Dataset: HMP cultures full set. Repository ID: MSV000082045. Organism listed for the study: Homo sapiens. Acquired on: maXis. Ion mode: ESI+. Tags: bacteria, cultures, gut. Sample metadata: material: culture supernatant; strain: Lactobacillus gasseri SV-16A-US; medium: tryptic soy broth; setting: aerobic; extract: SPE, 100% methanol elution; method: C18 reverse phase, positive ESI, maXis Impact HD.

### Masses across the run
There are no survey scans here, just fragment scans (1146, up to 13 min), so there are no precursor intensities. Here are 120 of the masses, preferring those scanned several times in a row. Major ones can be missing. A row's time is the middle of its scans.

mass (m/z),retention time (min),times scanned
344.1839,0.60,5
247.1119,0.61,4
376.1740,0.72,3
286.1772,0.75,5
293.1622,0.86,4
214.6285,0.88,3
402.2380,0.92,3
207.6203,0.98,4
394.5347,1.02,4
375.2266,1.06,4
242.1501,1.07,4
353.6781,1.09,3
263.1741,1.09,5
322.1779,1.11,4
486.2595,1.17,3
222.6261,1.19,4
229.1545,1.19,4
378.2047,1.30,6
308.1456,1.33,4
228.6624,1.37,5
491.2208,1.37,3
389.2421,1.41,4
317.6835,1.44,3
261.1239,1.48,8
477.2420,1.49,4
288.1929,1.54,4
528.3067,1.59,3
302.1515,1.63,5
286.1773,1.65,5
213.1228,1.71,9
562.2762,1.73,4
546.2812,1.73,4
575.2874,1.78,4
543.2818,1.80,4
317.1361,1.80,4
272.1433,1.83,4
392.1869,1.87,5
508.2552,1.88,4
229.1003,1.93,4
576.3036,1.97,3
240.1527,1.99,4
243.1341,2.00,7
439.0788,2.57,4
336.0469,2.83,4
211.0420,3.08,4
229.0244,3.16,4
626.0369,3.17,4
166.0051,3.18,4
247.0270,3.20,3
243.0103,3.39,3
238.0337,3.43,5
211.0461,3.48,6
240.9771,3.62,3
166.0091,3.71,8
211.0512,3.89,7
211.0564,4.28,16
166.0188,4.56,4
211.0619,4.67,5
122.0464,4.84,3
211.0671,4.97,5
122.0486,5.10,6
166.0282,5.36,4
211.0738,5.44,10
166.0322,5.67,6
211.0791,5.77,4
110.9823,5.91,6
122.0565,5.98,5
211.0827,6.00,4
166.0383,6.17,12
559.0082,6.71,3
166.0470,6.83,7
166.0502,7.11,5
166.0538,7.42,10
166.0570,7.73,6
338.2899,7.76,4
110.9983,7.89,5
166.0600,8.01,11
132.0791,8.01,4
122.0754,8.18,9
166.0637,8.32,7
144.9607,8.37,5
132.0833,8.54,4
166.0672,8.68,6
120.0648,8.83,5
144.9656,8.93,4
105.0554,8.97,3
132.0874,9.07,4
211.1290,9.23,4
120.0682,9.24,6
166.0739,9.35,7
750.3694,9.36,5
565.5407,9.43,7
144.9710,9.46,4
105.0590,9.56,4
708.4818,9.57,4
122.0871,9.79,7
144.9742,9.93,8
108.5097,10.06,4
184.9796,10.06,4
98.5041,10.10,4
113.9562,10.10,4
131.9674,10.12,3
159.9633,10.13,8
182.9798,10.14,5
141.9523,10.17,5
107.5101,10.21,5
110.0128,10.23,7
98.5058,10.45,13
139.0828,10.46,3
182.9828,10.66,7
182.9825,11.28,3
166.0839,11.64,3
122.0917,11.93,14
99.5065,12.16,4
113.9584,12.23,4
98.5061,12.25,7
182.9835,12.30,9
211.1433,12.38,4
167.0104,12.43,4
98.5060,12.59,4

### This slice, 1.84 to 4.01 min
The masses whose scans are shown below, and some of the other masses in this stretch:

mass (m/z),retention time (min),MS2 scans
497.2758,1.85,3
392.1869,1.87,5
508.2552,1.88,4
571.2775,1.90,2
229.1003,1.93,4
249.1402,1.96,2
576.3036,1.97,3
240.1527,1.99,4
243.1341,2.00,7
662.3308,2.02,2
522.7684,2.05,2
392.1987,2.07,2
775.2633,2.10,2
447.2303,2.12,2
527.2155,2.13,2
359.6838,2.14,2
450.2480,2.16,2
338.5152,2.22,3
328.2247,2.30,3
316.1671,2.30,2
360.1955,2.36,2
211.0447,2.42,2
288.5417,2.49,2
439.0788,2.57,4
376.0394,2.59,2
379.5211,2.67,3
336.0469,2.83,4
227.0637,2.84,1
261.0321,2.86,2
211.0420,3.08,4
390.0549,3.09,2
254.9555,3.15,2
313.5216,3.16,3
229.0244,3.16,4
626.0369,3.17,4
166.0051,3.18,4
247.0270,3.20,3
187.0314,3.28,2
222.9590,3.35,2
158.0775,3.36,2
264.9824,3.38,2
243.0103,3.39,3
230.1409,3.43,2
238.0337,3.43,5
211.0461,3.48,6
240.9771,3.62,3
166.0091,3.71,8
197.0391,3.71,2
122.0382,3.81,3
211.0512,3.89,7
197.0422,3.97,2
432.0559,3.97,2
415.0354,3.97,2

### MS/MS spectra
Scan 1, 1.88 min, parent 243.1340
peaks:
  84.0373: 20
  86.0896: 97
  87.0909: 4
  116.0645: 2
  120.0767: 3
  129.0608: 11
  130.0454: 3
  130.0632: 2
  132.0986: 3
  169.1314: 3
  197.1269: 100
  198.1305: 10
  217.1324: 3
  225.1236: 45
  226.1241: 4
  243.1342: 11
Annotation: C11H19N2O4+; most likely C11H18N2O4 as [M+H]+. No structure assigned. (p = 0.93).
Fragment ions: m/z 243.1342 precursor | m/z 225.1236 C11H17N2O3+ loss of H2O | m/z 197.1269 C10H17N2O2+ loss of CH2O2

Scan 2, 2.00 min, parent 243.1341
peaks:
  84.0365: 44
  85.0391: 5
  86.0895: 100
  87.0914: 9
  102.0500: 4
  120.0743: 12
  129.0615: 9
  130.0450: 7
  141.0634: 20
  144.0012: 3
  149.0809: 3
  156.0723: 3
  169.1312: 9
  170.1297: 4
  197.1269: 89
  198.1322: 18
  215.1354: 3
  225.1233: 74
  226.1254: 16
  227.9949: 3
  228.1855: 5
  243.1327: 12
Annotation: C11H19N2O4+; most likely C11H18N2O4 as [M+H]+. No structure assigned. Much of the strong signal is not assigned to this ion.

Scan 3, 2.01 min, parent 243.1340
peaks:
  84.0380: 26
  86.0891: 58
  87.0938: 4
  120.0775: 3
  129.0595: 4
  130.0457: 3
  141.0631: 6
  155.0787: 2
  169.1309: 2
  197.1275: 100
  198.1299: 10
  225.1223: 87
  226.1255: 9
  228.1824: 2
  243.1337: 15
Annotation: C11H19N2O4+; most likely C11H18N2O4 as [M+H]+. No structure assigned. (p = 0.88).
Fragment ions: m/z 243.1337 precursor | m/z 225.1223 C11H17N2O3+ loss of H2O | m/z 197.1275 C10H17N2O2+ loss of CH2O2

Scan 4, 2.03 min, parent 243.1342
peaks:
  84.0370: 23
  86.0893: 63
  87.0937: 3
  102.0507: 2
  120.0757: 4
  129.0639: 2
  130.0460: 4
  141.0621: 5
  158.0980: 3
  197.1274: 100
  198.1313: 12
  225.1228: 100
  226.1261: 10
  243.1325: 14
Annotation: C11H19N2O4+; most likely C11H18N2O4 as [M+H]+. No structure assigned. (p = 0.88).
Fragment ions: m/z 243.1325 precursor | m/z 225.1228 C11H17N2O3+ loss of H2O | m/z 197.1274 C10H17N2O2+ loss of CH2O2
Structure candidates for C11H18N2O4 [M+H]+, most likely first: 0.11 PyroglutamylIsoleucine, CCC(C)C(NC(=O)C1CCC(=O)N1)C(=O)O | 0.89 something else

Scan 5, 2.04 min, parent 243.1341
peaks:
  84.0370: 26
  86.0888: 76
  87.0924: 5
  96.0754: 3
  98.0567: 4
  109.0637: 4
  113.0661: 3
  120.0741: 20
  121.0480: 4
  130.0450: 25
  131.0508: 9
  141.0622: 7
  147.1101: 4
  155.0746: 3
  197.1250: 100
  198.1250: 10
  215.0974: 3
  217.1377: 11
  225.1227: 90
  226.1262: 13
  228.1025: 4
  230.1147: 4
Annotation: C11H19N2O4+; most likely C11H18N2O4 as [M+H]+. No structure assigned.

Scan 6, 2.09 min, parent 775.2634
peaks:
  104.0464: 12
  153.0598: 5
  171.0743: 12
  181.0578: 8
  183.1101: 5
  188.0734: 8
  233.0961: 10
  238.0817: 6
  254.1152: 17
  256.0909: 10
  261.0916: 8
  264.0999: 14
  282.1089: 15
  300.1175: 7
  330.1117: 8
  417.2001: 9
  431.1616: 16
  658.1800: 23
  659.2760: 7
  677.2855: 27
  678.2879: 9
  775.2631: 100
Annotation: Mass differences fit H3PO4 to 677.2855.

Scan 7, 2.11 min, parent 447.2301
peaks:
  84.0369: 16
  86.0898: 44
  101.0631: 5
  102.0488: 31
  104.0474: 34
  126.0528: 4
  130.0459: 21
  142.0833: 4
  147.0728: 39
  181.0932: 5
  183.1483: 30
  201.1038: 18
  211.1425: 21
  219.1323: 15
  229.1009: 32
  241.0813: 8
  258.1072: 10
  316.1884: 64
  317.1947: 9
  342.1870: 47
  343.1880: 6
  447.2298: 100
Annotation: Best ion formula, uncertain: C19H35N4O6S+. (p = 0.59).
Fragment ions: m/z 447.2298 precursor | m/z 258.1072 C10H16N3O5+ | m/z 241.0813 C10H13N2O5+ | m/z 219.1323 C9H19N2O4+ | m/z 211.1425 C11H19N2O2+ | m/z 201.1038 C9H17N2OS+ | m/z 183.1483 C10H19N2O+ | m/z 181.0932 C4H13N4O4+

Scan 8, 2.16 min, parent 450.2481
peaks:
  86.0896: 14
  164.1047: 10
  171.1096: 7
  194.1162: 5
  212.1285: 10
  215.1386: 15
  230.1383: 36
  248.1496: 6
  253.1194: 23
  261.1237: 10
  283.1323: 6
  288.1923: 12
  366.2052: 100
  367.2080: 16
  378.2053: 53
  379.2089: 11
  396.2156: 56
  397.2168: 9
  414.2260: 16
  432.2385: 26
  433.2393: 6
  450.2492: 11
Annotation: Mass differences fit H2O to 432.2385, 2 H2O to 414.2260, 3 H2O to 396.2156, C6H10O5 to 288.1923.

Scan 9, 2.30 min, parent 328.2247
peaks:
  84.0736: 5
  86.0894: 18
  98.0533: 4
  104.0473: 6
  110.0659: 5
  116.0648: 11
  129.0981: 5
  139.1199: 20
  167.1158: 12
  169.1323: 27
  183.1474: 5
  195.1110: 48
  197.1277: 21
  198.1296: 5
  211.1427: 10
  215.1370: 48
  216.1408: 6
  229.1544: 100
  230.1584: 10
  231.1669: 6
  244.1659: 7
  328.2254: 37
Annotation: C16H30N3O4+; most likely C16H29N3O4 as [M+H]+. No structure assigned. (p = 0.96).
Fragment ions: m/z 328.2254 precursor | m/z 244.1659 C11H22N3O3+ loss of C5H8O | m/z 229.1544 C11H21N2O3+ loss of C5H9NO | m/z 215.1370 C10H19N2O3+ | m/z 211.1427 C11H19N2O2+ | m/z 197.1277 C10H17N2O2+ | m/z 195.1110 C10H15N2O2+ | m/z 183.1474 C10H19N2O+ | m/z 169.1323 C9H17N2O+
Structure candidates for C16H29N3O4 [M+H]+, most likely first: 0.09 Diprotin B, CC(C)CC(NC(=O)C1CCCN1C(=O)C(N)C(C)C)C(=O)O | 0.04 CCC(C)C(NC(=O)C1CCCN1C(=O)C(N)C(C)C)C(=O)O | 0.87 something else

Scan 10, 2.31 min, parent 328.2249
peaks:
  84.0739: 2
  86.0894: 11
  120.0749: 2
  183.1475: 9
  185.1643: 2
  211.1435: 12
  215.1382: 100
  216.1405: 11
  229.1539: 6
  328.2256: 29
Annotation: Tentatively Ile-Pro-Val, CCC(C)C(N)C(=O)N1CCCC1C(=O)NC(C(=O)O)C(C)C or a related isomer (C16H29N3O4, [M+H]+). (p = 0.52).
Fragment ions: m/z 328.2256 precursor | m/z 229.1539 C11H21N2O3+ loss of C5H9NO | m/z 215.1382 C10H19N2O3+ | m/z 211.1435 C11H19N2O2+ | m/z 183.1475 C10H19N2O+
Structure candidates for C16H29N3O4 [M+H]+, most likely first: 0.27 Ile-Pro-Val, CCC(C)C(N)C(=O)N1CCCC1C(=O)NC(C(=O)O)C(C)C | 0.13 Leu-Pro-Val, CC(C)CC(N)C(=O)N1CCCC1C(=O)NC(C(=O)O)C(C)C | 0.60 something else

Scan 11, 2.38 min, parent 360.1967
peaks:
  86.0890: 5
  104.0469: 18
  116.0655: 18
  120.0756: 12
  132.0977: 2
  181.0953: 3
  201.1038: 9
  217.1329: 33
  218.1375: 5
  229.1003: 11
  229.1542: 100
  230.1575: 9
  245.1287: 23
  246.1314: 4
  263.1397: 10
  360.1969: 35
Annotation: C16H30N3O4S+; most likely C16H29N3O4S as [M+H]+. No structure assigned. (p = 0.90).
Fragment ions: m/z 360.1969 precursor | m/z 245.1287 C14H17N2O2+ | m/z 229.1542 C11H21N2O3+ | m/z 229.1003 C10H17N2O2S+ | m/z 217.1329 C13H17N2O+ | m/z 201.1038 C9H17N2OS+ | m/z 120.0756 C3H10N3O2+
Structure candidates for C16H29N3O4S [M+H]+, most likely first: 0.26 Met-Pro-Ile, CCC(C)C(NC(=O)C1CCCN1C(=O)C(N)CCSC)C(=O)O | 0.21 Met-Pro-Leu, CSCCC(N)C(=O)N1CCCC1C(=O)NC(CC(C)C)C(=O)O | 0.53 something else

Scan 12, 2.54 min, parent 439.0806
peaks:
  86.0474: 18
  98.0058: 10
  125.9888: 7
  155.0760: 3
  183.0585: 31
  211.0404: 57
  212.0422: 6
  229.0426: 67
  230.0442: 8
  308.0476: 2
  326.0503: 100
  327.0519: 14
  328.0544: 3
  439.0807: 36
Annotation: Candidate ion formulas, none certain: C18H19N2O9S+, score 0.28.

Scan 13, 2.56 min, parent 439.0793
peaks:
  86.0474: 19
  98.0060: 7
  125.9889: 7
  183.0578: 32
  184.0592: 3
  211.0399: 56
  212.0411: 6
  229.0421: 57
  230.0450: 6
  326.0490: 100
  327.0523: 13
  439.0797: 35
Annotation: Candidate ion formulas, none certain: C18H19N2O9S+, score 0.15.

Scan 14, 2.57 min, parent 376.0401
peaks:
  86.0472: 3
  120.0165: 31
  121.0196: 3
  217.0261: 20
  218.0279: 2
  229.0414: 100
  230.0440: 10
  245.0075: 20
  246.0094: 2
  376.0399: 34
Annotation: Candidate ion formulas, none certain: C16H11FN3O5S+, score 0.43.

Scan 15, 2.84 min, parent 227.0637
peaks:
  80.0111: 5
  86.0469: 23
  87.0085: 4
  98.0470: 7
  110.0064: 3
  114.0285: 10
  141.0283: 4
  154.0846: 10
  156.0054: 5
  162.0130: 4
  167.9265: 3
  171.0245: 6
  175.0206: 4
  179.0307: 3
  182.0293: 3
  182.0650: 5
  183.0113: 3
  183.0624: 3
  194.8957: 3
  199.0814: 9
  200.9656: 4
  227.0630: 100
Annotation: Low-mass fragments fit 141.0283 C5H5N2O3+, 87.0085 C3H3O3+.

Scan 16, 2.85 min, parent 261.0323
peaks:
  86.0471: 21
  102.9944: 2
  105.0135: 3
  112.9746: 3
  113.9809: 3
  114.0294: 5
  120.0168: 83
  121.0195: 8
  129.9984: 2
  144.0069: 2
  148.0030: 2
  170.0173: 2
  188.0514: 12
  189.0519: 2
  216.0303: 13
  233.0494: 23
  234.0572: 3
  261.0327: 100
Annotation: Candidate ion formulas, none certain: C10H8F3N2OS+, score 0.68. If right, neutral C10H7F3N2OS, [M+H]+.

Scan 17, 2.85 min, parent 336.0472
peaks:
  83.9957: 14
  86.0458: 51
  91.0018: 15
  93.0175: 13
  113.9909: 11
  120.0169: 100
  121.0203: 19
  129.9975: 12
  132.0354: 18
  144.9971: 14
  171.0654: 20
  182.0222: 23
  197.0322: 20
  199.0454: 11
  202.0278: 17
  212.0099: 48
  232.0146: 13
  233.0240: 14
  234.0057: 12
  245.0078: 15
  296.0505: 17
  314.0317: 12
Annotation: No confident match or formula.

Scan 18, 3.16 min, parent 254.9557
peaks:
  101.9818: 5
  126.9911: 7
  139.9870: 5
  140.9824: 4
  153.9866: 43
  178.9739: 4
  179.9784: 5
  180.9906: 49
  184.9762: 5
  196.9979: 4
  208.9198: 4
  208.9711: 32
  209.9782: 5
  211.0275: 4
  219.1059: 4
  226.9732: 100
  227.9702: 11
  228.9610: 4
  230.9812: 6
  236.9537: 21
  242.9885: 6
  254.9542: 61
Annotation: Reads as inorganic or metal-containing ion. (p = 0.80)

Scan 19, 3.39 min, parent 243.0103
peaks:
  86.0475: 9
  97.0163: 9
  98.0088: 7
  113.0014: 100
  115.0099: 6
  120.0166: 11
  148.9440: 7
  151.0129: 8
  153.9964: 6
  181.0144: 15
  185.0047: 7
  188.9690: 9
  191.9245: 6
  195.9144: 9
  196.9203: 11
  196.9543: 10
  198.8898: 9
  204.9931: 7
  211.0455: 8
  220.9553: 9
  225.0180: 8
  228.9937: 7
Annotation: Best ion formula, uncertain: C7H8N4O2PS+. (p = 0.59).
Fragment ions: m/z 228.9937 C6H6N4O2PS+ loss of CH2 | m/z 204.9931 C4H6N4O2PS+ loss of C3H2 | m/z 181.0144 C7H6N2O2P+ loss of H2N2S

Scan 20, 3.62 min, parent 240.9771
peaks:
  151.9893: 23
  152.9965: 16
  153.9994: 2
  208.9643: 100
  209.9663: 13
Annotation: Reads as inorganic or metal-containing ion. (p = 0.80)

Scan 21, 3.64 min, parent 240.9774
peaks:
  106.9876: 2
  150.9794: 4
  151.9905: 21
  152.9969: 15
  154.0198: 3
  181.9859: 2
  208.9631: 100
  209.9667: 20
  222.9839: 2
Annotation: Reads as inorganic or metal-containing ion. (p = 0.80)

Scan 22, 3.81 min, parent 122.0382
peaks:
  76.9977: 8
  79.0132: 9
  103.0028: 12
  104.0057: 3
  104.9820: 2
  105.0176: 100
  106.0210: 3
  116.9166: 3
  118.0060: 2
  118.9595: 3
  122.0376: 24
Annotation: Unknown.

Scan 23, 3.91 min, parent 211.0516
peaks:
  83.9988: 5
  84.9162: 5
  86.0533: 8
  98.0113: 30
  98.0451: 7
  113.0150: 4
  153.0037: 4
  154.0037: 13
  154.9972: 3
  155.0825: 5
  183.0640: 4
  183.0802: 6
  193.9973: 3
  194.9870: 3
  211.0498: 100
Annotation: Candidate ion formulas, none certain: C12H7N2O2+, score 0.11.

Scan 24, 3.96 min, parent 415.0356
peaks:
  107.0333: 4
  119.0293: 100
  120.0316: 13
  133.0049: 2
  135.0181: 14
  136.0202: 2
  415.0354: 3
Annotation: Precursor ion composition C20H10F3N2O3S+; no structure assigned.

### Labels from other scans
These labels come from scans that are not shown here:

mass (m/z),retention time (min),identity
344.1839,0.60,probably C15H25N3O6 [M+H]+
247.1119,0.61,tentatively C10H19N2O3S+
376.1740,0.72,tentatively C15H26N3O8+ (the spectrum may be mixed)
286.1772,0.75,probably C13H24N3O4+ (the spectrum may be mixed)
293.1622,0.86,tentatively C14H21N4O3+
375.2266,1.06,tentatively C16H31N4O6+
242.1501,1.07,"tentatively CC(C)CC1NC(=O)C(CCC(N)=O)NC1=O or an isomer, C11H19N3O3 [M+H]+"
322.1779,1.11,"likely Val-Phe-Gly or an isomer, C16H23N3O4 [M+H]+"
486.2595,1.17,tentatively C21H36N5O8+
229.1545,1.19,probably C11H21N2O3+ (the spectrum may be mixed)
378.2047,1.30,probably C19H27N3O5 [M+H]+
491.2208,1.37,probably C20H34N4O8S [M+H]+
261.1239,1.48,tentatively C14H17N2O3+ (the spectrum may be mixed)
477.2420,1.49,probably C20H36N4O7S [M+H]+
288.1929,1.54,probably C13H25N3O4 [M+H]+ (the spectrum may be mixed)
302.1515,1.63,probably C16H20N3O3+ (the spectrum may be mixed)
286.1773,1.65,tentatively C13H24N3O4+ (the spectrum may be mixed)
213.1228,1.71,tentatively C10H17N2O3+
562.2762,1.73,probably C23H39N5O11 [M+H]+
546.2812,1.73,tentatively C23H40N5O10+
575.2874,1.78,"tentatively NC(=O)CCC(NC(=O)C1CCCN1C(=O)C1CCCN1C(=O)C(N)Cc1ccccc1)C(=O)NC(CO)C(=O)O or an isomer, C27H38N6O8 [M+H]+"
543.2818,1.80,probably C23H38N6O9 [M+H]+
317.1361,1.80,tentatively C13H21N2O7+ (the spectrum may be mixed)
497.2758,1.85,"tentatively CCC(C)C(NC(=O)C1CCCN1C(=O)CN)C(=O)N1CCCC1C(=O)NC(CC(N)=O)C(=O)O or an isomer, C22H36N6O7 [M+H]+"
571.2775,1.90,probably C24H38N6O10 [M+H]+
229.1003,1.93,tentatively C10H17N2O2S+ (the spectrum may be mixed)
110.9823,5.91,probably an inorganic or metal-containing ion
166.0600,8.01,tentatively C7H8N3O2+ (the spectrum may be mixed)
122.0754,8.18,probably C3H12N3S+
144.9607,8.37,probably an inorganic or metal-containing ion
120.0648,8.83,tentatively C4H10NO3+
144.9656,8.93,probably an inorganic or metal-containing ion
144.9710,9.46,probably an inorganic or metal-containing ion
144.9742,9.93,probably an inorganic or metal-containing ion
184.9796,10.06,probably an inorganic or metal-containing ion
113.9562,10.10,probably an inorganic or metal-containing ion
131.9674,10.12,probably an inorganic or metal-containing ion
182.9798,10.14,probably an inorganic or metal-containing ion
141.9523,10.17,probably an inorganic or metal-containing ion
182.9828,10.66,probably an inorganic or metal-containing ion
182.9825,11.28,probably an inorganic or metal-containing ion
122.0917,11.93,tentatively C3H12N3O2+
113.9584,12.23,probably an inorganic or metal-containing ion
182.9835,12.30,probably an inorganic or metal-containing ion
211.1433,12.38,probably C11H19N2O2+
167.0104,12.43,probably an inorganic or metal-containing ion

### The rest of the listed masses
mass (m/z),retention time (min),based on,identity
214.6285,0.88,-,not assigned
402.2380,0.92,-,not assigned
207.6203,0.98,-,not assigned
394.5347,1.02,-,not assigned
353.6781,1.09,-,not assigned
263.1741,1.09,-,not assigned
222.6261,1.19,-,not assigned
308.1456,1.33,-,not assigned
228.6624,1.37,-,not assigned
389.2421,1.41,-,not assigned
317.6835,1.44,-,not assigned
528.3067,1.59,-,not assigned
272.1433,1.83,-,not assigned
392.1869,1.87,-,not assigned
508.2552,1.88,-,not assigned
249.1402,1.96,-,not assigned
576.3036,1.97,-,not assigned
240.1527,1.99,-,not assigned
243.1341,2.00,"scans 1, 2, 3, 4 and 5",probably C11H18N2O4 [M+H]+
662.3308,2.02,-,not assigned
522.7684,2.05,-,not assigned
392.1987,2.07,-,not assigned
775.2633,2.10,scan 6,not assigned
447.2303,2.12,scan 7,tentatively C19H35N4O6S+
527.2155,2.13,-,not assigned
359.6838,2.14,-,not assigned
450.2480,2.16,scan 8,not assigned
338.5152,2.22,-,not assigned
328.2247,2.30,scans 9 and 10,"tentatively Ile-Pro-Val or an isomer, C16H29N3O4 [M+H]+"
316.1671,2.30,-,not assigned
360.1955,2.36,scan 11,probably C16H29N3O4S [M+H]+
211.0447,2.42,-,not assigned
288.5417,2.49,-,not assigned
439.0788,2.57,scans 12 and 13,not assigned
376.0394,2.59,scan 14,not assigned
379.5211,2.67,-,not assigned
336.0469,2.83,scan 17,not assigned
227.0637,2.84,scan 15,not assigned
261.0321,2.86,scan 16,not assigned
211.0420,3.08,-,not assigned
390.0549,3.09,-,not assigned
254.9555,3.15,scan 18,probably an inorganic or metal-containing ion
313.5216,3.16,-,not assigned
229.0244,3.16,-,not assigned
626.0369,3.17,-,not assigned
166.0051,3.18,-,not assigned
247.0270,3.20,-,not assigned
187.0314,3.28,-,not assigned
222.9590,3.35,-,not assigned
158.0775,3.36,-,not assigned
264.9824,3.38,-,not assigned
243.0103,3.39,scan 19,tentatively C7H8N4O2PS+
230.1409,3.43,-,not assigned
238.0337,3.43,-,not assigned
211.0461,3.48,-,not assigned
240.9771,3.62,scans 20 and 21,probably an inorganic or metal-containing ion
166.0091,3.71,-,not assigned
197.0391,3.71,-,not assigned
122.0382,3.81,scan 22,not assigned
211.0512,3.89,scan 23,not assigned
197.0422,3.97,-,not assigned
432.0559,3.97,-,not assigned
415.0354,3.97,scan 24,C20H10F3N2O3S+
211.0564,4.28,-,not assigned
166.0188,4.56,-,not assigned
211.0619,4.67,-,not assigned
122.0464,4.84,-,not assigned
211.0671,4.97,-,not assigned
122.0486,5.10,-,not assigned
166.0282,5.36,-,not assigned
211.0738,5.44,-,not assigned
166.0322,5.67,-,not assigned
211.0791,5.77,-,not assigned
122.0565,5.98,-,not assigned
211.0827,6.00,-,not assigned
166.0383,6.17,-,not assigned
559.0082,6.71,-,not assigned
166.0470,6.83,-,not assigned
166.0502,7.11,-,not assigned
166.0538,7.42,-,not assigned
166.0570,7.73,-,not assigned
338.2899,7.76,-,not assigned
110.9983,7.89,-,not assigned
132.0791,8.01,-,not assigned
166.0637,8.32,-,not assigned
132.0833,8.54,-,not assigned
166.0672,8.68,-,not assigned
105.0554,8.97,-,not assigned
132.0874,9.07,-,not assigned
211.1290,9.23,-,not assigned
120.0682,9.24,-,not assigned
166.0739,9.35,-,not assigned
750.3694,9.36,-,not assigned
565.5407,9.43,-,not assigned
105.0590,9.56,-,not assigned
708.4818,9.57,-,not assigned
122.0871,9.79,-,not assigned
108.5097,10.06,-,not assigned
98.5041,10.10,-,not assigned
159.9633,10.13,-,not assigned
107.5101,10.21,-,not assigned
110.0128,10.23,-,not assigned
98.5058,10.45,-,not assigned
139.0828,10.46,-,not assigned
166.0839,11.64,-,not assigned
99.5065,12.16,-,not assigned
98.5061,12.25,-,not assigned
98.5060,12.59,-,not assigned